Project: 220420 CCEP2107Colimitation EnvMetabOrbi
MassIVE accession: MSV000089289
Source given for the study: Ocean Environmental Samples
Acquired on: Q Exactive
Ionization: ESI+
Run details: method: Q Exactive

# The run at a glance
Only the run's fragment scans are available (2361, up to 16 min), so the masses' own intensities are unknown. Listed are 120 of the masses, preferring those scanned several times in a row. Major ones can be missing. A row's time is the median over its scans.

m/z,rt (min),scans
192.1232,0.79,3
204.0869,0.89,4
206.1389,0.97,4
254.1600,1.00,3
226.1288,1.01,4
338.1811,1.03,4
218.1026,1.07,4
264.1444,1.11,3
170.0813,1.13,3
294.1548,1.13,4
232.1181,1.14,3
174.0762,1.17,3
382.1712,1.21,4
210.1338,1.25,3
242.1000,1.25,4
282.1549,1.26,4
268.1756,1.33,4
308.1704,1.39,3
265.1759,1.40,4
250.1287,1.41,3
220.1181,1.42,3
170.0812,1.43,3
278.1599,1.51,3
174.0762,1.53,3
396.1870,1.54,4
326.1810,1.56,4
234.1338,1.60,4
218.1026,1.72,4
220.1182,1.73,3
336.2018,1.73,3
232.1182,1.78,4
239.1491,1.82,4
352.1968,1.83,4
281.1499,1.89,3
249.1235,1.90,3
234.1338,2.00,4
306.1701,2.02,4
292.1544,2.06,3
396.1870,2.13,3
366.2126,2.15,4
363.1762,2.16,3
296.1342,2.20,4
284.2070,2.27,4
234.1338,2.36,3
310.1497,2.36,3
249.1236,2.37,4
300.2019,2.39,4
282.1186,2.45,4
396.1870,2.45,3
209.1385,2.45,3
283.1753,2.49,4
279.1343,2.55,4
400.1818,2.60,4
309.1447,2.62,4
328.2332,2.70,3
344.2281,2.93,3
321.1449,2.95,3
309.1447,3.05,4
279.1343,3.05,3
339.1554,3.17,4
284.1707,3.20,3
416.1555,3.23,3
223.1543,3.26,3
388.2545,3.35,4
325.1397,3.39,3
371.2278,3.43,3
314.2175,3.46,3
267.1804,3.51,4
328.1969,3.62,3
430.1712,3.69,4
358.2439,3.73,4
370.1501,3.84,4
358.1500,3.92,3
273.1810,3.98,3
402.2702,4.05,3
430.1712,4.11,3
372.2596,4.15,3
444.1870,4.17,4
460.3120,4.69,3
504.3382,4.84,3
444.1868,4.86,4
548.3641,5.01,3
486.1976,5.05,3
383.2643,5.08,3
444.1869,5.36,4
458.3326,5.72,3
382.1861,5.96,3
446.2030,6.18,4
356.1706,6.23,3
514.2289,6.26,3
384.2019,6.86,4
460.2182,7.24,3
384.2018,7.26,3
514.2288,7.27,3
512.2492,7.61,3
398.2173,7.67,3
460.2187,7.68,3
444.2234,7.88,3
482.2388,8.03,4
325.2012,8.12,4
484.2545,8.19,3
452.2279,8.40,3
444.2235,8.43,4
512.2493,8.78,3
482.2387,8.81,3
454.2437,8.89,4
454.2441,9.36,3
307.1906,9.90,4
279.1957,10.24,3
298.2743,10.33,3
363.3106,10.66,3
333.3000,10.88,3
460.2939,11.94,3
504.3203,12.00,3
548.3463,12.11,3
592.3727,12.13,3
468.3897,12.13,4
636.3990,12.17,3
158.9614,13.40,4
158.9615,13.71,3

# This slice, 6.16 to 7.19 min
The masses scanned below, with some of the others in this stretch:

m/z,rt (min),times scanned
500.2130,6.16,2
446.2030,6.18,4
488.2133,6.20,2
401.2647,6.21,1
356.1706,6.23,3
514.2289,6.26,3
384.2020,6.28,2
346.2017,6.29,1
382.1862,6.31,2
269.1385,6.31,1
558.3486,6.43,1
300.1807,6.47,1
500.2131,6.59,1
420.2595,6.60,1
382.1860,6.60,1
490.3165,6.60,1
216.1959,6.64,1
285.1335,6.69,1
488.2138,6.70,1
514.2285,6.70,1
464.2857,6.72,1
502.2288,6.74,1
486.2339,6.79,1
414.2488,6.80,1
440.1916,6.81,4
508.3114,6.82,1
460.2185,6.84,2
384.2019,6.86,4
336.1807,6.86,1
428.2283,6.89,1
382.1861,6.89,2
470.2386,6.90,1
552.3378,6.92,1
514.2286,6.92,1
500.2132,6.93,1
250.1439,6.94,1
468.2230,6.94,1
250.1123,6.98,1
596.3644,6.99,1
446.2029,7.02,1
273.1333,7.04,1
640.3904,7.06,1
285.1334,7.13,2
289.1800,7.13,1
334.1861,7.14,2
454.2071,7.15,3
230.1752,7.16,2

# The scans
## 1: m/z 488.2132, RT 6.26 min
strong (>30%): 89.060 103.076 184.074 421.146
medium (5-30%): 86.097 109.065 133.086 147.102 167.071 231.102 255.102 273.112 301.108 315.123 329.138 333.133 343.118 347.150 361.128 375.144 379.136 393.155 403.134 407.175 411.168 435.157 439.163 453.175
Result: By mass alone: 167.071 C9H11O3+, 147.102 C7H15O3+, 133.086 C6H13O3+, 109.065 C7H9O+, 103.076 C5H11O2+, 89.060 C4H9O2+, 86.097 C5H12N+.

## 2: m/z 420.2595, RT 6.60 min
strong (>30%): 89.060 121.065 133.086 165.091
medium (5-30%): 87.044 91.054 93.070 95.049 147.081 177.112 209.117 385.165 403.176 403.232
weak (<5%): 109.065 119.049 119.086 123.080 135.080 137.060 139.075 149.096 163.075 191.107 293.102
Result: [M+NH4]+ of C20H34O8, probably OCCOCCOCCOCCOCCOCCOCCOc1ccccc1. Likely class: Phenol ethers.
Fragment ions:
  87.044 C4H7O2+
  89.060 C4H9O2+ (*CCOCCO)
  91.054 C7H7+
  93.070 C7H9+
  95.049 C6H7O+ (*Oc1ccccc1)
  121.065 C8H9O+ (*CCOc1ccccc1)
  133.086 C6H13O3+ (*CCOCCOCCO)
  147.081 C10H11O+
  165.091 C10H13O2+ (*CCOCCOc1ccccc1)
  177.112 C8H17O4+ (*CCOCCOCCOCCO)
  209.117 C12H17O3+ (*CCOCCOCCOc1ccccc1)
  403.232 C20H35O8+
Chance of each structure for C20H34O8 [M+NH4]+:
  0.77 OCCOCCOCCOCCOCCOCCOCCOc1ccccc1
  0.23 not listed

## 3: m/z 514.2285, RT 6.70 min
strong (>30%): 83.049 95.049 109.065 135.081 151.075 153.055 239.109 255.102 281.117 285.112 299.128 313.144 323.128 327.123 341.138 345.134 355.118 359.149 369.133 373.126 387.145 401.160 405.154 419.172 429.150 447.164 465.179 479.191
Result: Ion C24H36NO11+, likely [M+NH4]+ of C24H32O11; structure open.
Fragment ions:
  83.049 C5H7O+
  95.049 C6H7O+
  109.065 C7H9O+
  135.081 C9H11O+
  151.075 C9H11O2+
  153.055 C8H9O3+
  255.102 C16H15O3+
  281.117 C18H17O3+
  369.133 C21H21O6+
  387.145 C21H23O7+
  401.160 C22H25O7+
  405.154 C21H25O8+
  479.191 C24H31O10+

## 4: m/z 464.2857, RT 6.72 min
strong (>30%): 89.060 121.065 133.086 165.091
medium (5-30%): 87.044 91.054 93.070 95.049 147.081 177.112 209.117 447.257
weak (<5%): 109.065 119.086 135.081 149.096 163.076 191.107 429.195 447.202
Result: Tentatively OCCOCCOCCOCCOCCOCCOCCOCCOc1ccccc1 (C22H38O9, [M+NH4]+). Likely class: Phenol ethers.
Fragment ions:
  87.044 C4H7O2+
  89.060 C4H9O2+
  91.054 C7H7+
  93.070 C7H9+
  95.049 C6H7O+
  119.086 C9H11+
  121.065 C8H9O+
  133.086 C6H13O3+
  135.081 C9H11O+
  147.081 C10H11O+
  149.096 C10H13O+
  165.091 C10H13O2+
  177.112 C8H17O4+
  209.117 C12H17O3+
Chance of each structure for C22H38O9 [M+NH4]+:
  0.67 OCCOCCOCCOCCOCCOCCOCCOCCOc1ccccc1
  0.33 not listed

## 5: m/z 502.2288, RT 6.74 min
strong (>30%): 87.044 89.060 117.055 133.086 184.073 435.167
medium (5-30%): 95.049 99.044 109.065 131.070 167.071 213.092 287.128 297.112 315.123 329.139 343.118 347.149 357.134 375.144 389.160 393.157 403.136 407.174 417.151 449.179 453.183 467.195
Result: By mass alone: 167.071 C9H11O3+, 133.086 C6H13O3+, 131.070 C6H11O3+, 117.055 C5H9O3+, 109.065 C7H9O+, 99.044 C5H7O2+, 95.049 C6H7O+, 89.060 C4H9O2+, 87.044 C4H7O2+.

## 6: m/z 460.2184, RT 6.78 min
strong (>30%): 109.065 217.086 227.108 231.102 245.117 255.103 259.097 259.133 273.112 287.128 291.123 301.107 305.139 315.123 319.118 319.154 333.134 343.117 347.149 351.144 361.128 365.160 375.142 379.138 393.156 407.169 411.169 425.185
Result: Ion C21H34NO10+, likely [M+NH4]+ of C21H30O10; structure open.
Fragment ions:
  109.065 C7H9O+
  217.086 C13H13O3+
  231.102 C14H15O3+
  245.117 C15H17O3+
  315.123 C18H19O5+
  319.154 C18H23O5+
  333.134 C18H21O6+
  343.117 C19H19O6+
  347.149 C19H23O6+
  351.144 C18H23O7+
  361.128 C19H21O7+
  365.160 C19H25O7+
  379.138 C19H23O8+
  393.156 C20H25O8+

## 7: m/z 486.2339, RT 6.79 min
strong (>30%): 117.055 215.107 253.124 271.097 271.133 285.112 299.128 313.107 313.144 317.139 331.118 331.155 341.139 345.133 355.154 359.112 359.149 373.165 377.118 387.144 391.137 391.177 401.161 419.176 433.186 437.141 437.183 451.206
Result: Ion C23H36NO10+, likely [M+NH4]+ of C23H32O10; structure open.

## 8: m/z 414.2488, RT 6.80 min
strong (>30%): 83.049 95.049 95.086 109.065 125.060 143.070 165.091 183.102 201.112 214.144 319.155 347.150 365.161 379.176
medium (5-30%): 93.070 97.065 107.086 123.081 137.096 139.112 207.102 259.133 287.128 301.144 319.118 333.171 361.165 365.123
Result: Ion C21H36NO7+, likely [M+H]+ of C21H35NO7; structure open.
Fragment ions:
  83.049 C5H7O+
  93.070 C7H9+
  95.049 C6H7O+
  95.086 C7H11+
  97.065 C6H9O+
  107.086 C8H11+
  109.065 C7H9O+
  123.081 C8H11O+
  125.060 C7H9O2+
  137.096 C9H13O+
  139.112 C9H15O+
  143.070 C7H11O3+
  165.091 C10H13O2+
  183.102 C10H15O3+
  201.112 C10H17O4+
  207.102 C12H15O3+
  214.144 C11H20NO3+
  301.144 C18H21O4+
  319.155 C18H23O5+
  333.171 C19H25O5+

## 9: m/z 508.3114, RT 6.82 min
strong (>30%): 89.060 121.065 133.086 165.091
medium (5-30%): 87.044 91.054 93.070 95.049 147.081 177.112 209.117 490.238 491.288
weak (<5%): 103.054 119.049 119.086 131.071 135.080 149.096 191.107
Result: [M+NH4]+ of C24H42O10, probably OCCOCCOCCOCCOCCOCCOCCOCCOCCOc1ccccc1. Likely class: Phenol ethers.
Fragment ions:
  87.044 C4H7O2+
  89.060 C4H9O2+ (*CCOCCO)
  91.054 C7H7+
  93.070 C7H9+
  95.049 C6H7O+ (*Oc1ccccc1)
  121.065 C8H9O+ (*CCOc1ccccc1)
  133.086 C6H13O3+ (*CCOCCOCCO)
  147.081 C10H11O+
  165.091 C10H13O2+ (*CCOCCOc1ccccc1)
  177.112 C8H17O4+ (*CCOCCOCCOCCO)
  209.117 C12H17O3+ (*CCOCCOCCOc1ccccc1)
Chance of each structure for C24H42O10 [M+NH4]+:
  0.76 OCCOCCOCCOCCOCCOCCOCCOCCOCCOc1ccccc1
  0.24 not listed

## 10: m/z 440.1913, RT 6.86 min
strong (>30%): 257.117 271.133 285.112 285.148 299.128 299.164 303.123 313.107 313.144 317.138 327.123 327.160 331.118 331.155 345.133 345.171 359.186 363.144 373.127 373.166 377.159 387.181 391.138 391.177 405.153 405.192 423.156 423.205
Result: Ion C21H30NO9+, likely [M+NH4]+ of C21H26O9; structure open.
Fragment ions:
  257.117 C16H17O3+
  271.133 C17H19O3+
  285.148 C18H21O3+
  299.128 C18H19O4+
  299.164 C19H23O3+
  303.123 C17H19O5+
  313.107 C18H17O5+
  313.144 C19H21O4+
  317.138 C18H21O5+
  327.123 C19H19O5+
  327.160 C20H23O4+
  331.118 C18H19O6+
  331.155 C19H23O5+
  345.133 C19H21O6+
  345.171 C20H25O5+
  363.144 C19H23O7+
  377.159 C20H25O7+
  391.138 C20H23O8+

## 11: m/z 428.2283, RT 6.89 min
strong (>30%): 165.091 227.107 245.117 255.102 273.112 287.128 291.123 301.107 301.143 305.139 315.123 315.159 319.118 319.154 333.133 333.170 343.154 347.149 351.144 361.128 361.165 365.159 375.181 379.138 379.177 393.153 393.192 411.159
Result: Ion C21H34NO8+, likely [M+NH4]+ of C21H30O8; structure open.
Fragment ions:
  165.091 C10H13O2+
  227.107 C15H15O2+
  301.143 C18H21O4+
  315.123 C18H19O5+
  315.159 C19H23O4+
  319.154 C18H23O5+
  333.133 C18H21O6+
  333.170 C19H25O5+
  343.154 C20H23O5+
  347.149 C19H23O6+
  351.144 C18H23O7+
  361.165 C20H25O6+
  365.159 C19H25O7+
  375.181 C21H27O6+
  393.192 C21H29O7+

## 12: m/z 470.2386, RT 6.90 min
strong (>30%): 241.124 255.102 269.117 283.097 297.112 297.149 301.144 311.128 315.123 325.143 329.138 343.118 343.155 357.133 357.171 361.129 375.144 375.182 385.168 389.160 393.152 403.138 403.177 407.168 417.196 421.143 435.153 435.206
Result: Ion C23H36NO9+, likely [M+NH4]+ of C23H32O9; structure open. Some main peaks are unassigned, so the spectrum may be mixed.

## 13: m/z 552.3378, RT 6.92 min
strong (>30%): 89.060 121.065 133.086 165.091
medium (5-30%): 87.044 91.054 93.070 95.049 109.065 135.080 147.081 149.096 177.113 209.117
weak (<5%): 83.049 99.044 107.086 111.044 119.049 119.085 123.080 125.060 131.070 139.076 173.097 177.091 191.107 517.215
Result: [M+NH4]+ of C26H46O11, probably OCCOCCOCCOCCOCCOCCOCCOCCOCCOCCOc1ccccc1.
Fragment ions:
  83.049 C5H7O+
  87.044 C4H7O2+
  89.060 C4H9O2+ (*CCOCCO)
  91.054 C7H7+
  93.070 C7H9+
  95.049 C6H7O+ (*Oc1ccccc1)
  107.086 C8H11+
  109.065 C7H9O+ (*COc1ccccc1)
  119.085 C9H11+
  121.065 C8H9O+ (*CCOc1ccccc1)
  131.070 C6H11O3+
  133.086 C6H13O3+ (*CCOCCOCCO)
  135.080 C9H11O+
  147.081 C10H11O+
  149.096 C10H13O+
  165.091 C10H13O2+ (*CCOCCOc1ccccc1)
  177.113 C8H17O4+ (*CCOCCOCCOCCO)
  191.107 C12H15O2+
  209.117 C12H17O3+ (*CCOCCOCCOc1ccccc1)
Chance of each structure for C26H46O11 [M+NH4]+:
  0.73 OCCOCCOCCOCCOCCOCCOCCOCCOCCOCCOc1ccccc1
  0.27 not listed

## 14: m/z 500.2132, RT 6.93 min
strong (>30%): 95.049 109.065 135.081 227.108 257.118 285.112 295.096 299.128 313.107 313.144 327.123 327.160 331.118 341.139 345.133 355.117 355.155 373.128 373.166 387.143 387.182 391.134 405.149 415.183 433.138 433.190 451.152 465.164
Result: Composition C23H34NO11+; not identified further. A better scan would help confirm this.
Fragment ions:
  95.049 C6H7O+
  109.065 C7H9O+
  135.081 C9H11O+
  227.108 C15H15O2+
  257.118 C16H17O3+
  327.160 C20H23O4+
  341.139 C20H21O5+
  355.117 C20H19O6+
  355.155 C21H23O5+
  373.128 C20H21O7+
  373.166 C21H25O6+
  387.143 C21H23O7+
  387.182 C22H27O6+
  415.183 C19H29NO9+•

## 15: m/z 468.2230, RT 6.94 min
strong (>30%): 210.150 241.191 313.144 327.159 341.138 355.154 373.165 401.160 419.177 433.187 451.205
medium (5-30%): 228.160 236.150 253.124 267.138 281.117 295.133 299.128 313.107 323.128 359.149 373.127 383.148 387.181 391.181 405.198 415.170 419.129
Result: Composition C23H34NO9+; not identified further.

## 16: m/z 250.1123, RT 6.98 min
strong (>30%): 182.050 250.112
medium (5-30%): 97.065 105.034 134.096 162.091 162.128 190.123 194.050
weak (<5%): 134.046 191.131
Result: [M+H]+ of C11H15N5S, probably N-(3-methylbut-2-enyl)-2-methylsulfanyl-7H-purin-6-amine, CSc1nc(NCC=C(C)C)c2[nH]cnc2n1. Likely class: Imidazopyrimidines.
Fragment ions:
  134.096 C9H12N+
  182.050 C6H8N5S+ (*Nc1nc(SC)nc2nc[nH]c12)
  194.050 C7H8N5S+ (*CNc1nc(SC)nc2nc[nH]c12)
  250.112 C11H16N5S+ (precursor)
Chance of each structure for C11H15N5S [M+H]+:
  0.75 N-(3-methylbut-2-enyl)-2-methylsulfanyl-7H-purin-6-amine, CSc1nc(NCC=C(C)C)c2[nH]cnc2n1
  0.25 not listed

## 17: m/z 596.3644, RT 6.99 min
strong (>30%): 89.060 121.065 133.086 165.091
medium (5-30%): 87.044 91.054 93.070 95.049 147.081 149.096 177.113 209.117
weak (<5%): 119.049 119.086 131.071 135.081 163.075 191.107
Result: [M+NH4]+ of C28H50O12, probably OCCOCCOCCOCCOCCOCCOCCOCCOCCOCCOCCOc1ccccc1.
Fragment ions:
  87.044 C4H7O2+
  89.060 C4H9O2+ (*CCOCCO)
  91.054 C7H7+
  93.070 C7H9+
  95.049 C6H7O+ (*Oc1ccccc1)
  119.049 C8H7O+
  121.065 C8H9O+ (*CCOc1ccccc1)
  131.071 C6H11O3+
  133.086 C6H13O3+ (*CCOCCOCCO)
  135.081 C9H11O+
  147.081 C10H11O+
  149.096 C10H13O+
  165.091 C10H13O2+ (*CCOCCOc1ccccc1)
  177.113 C8H17O4+ (*CCOCCOCCOCCO)
  209.117 C12H17O3+ (*CCOCCOCCOc1ccccc1)
Chance of each structure for C28H50O12 [M+NH4]+:
  0.76 OCCOCCOCCOCCOCCOCCOCCOCCOCCOCCOCCOc1ccccc1
  0.24 not listed

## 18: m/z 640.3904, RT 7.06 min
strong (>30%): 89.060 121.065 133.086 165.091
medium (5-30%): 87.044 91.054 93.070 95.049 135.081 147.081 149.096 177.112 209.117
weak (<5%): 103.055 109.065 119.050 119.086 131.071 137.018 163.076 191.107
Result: [M+NH4]+ of C30H54O13, probably OCCOCCOCCOCCOCCOCCOCCOCCOCCOCCOCCOCCOc1ccccc1. Likely class: Phenol ethers.
Fragment ions:
  87.044 C4H7O2+
  89.060 C4H9O2+ (*CCOCCO)
  91.054 C7H7+
  93.070 C7H9+
  95.049 C6H7O+ (*Oc1ccccc1)
  121.065 C8H9O+ (*CCOc1ccccc1)
  131.071 C6H11O3+
  133.086 C6H13O3+ (*CCOCCOCCO)
  135.081 C9H11O+
  147.081 C10H11O+
  149.096 C10H13O+
  165.091 C10H13O2+ (*CCOCCOc1ccccc1)
  177.112 C8H17O4+ (*CCOCCOCCOCCO)
  209.117 C12H17O3+ (*CCOCCOCCOc1ccccc1)
Chance of each structure for C30H54O13 [M+NH4]+:
  0.74 OCCOCCOCCOCCOCCOCCOCCOCCOCCOCCOCCOCCOc1ccccc1
  0.26 not listed

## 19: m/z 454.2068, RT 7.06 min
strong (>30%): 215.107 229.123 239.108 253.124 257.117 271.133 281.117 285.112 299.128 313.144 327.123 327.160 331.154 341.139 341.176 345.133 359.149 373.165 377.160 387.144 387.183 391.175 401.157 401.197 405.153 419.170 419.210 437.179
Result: Ion C22H32NO9+, likely [M+NH4]+ of C22H28O9; structure open.
Fragment ions:
  215.107 C14H15O2+
  229.123 C15H17O2+
  239.108 C16H15O2+
  257.117 C16H17O3+
  271.133 C17H19O3+
  313.144 C19H21O4+
  327.123 C19H19O5+
  327.160 C20H23O4+
  331.154 C19H23O5+
  341.139 C20H21O5+
  341.176 C21H25O4+
  345.133 C19H21O6+
  359.149 C20H23O6+
  373.165 C21H25O6+
  377.160 C20H25O7+
  387.144 C21H23O7+
  391.175 C21H27O7+
  419.170 C22H27O8+

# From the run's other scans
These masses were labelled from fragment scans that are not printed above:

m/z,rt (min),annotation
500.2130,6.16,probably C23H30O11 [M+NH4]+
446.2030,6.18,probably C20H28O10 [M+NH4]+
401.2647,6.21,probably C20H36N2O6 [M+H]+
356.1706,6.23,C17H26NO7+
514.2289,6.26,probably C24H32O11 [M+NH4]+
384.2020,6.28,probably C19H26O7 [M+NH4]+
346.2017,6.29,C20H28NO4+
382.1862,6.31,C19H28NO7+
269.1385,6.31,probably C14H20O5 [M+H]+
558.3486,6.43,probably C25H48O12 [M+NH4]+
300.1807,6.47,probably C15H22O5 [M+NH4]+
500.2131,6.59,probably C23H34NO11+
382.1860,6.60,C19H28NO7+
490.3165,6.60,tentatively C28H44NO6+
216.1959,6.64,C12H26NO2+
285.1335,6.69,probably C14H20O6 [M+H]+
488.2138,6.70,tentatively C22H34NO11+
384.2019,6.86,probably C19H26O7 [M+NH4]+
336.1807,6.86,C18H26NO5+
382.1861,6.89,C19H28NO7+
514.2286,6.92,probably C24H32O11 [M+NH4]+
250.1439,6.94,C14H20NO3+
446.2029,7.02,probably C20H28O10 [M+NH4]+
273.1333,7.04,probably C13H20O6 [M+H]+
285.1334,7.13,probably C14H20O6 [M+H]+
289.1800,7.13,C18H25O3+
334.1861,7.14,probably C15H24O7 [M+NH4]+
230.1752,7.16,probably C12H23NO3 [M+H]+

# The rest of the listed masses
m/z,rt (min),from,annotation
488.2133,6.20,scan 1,no label
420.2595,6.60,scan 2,"likely OCCOCCOCCOCCOCCOCCOCCOc1ccccc1, C20H34O8 [M+NH4]+, usually a lab contaminant"
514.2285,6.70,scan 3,probably C24H32O11 [M+NH4]+
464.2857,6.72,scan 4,"tentatively OCCOCCOCCOCCOCCOCCOCCOCCOc1ccccc1, C22H38O9 [M+NH4]+, usually a lab contaminant"
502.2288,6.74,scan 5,no label
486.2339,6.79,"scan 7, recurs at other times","probably C23H32O10 [M+NH4]+ (perhaps background, or a peak's tail)"
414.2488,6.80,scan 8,probably C21H35NO7 [M+H]+
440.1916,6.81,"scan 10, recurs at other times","probably C21H26O9 [M+NH4]+ (perhaps background, or a peak's tail)"
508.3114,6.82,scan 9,"likely OCCOCCOCCOCCOCCOCCOCCOCCOCCOc1ccccc1, C24H42O10 [M+NH4]+, usually a lab contaminant"
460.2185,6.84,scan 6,probably C21H30O10 [M+NH4]+
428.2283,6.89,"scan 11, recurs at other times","probably C21H30O8 [M+NH4]+ (perhaps background, or a peak's tail)"
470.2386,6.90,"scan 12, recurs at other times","probably C23H32O9 [M+NH4]+ (the spectrum may be mixed) (perhaps background, or a peak's tail)"
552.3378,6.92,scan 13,"likely OCCOCCOCCOCCOCCOCCOCCOCCOCCOCCOc1ccccc1, C26H46O11 [M+NH4]+, usually a lab contaminant"
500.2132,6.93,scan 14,probably C23H34NO11+
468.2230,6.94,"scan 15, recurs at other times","probably C23H34NO9+ (perhaps background, or a peak's tail)"
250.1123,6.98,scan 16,"likely N-(3-methylbut-2-enyl)-2-methylsulfanyl-7H-purin-6-amine, C11H15N5S [M+H]+"
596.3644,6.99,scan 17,"likely OCCOCCOCCOCCOCCOCCOCCOCCOCCOCCOCCOc1ccccc1, C28H50O12 [M+NH4]+, usually a lab contaminant"
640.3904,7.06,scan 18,"likely OCCOCCOCCOCCOCCOCCOCCOCCOCCOCCOCCOCCOc1ccccc1, C30H54O13 [M+NH4]+, usually a lab contaminant"
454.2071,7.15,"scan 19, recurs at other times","probably C22H28O9 [M+NH4]+ (perhaps background, or a peak's tail)"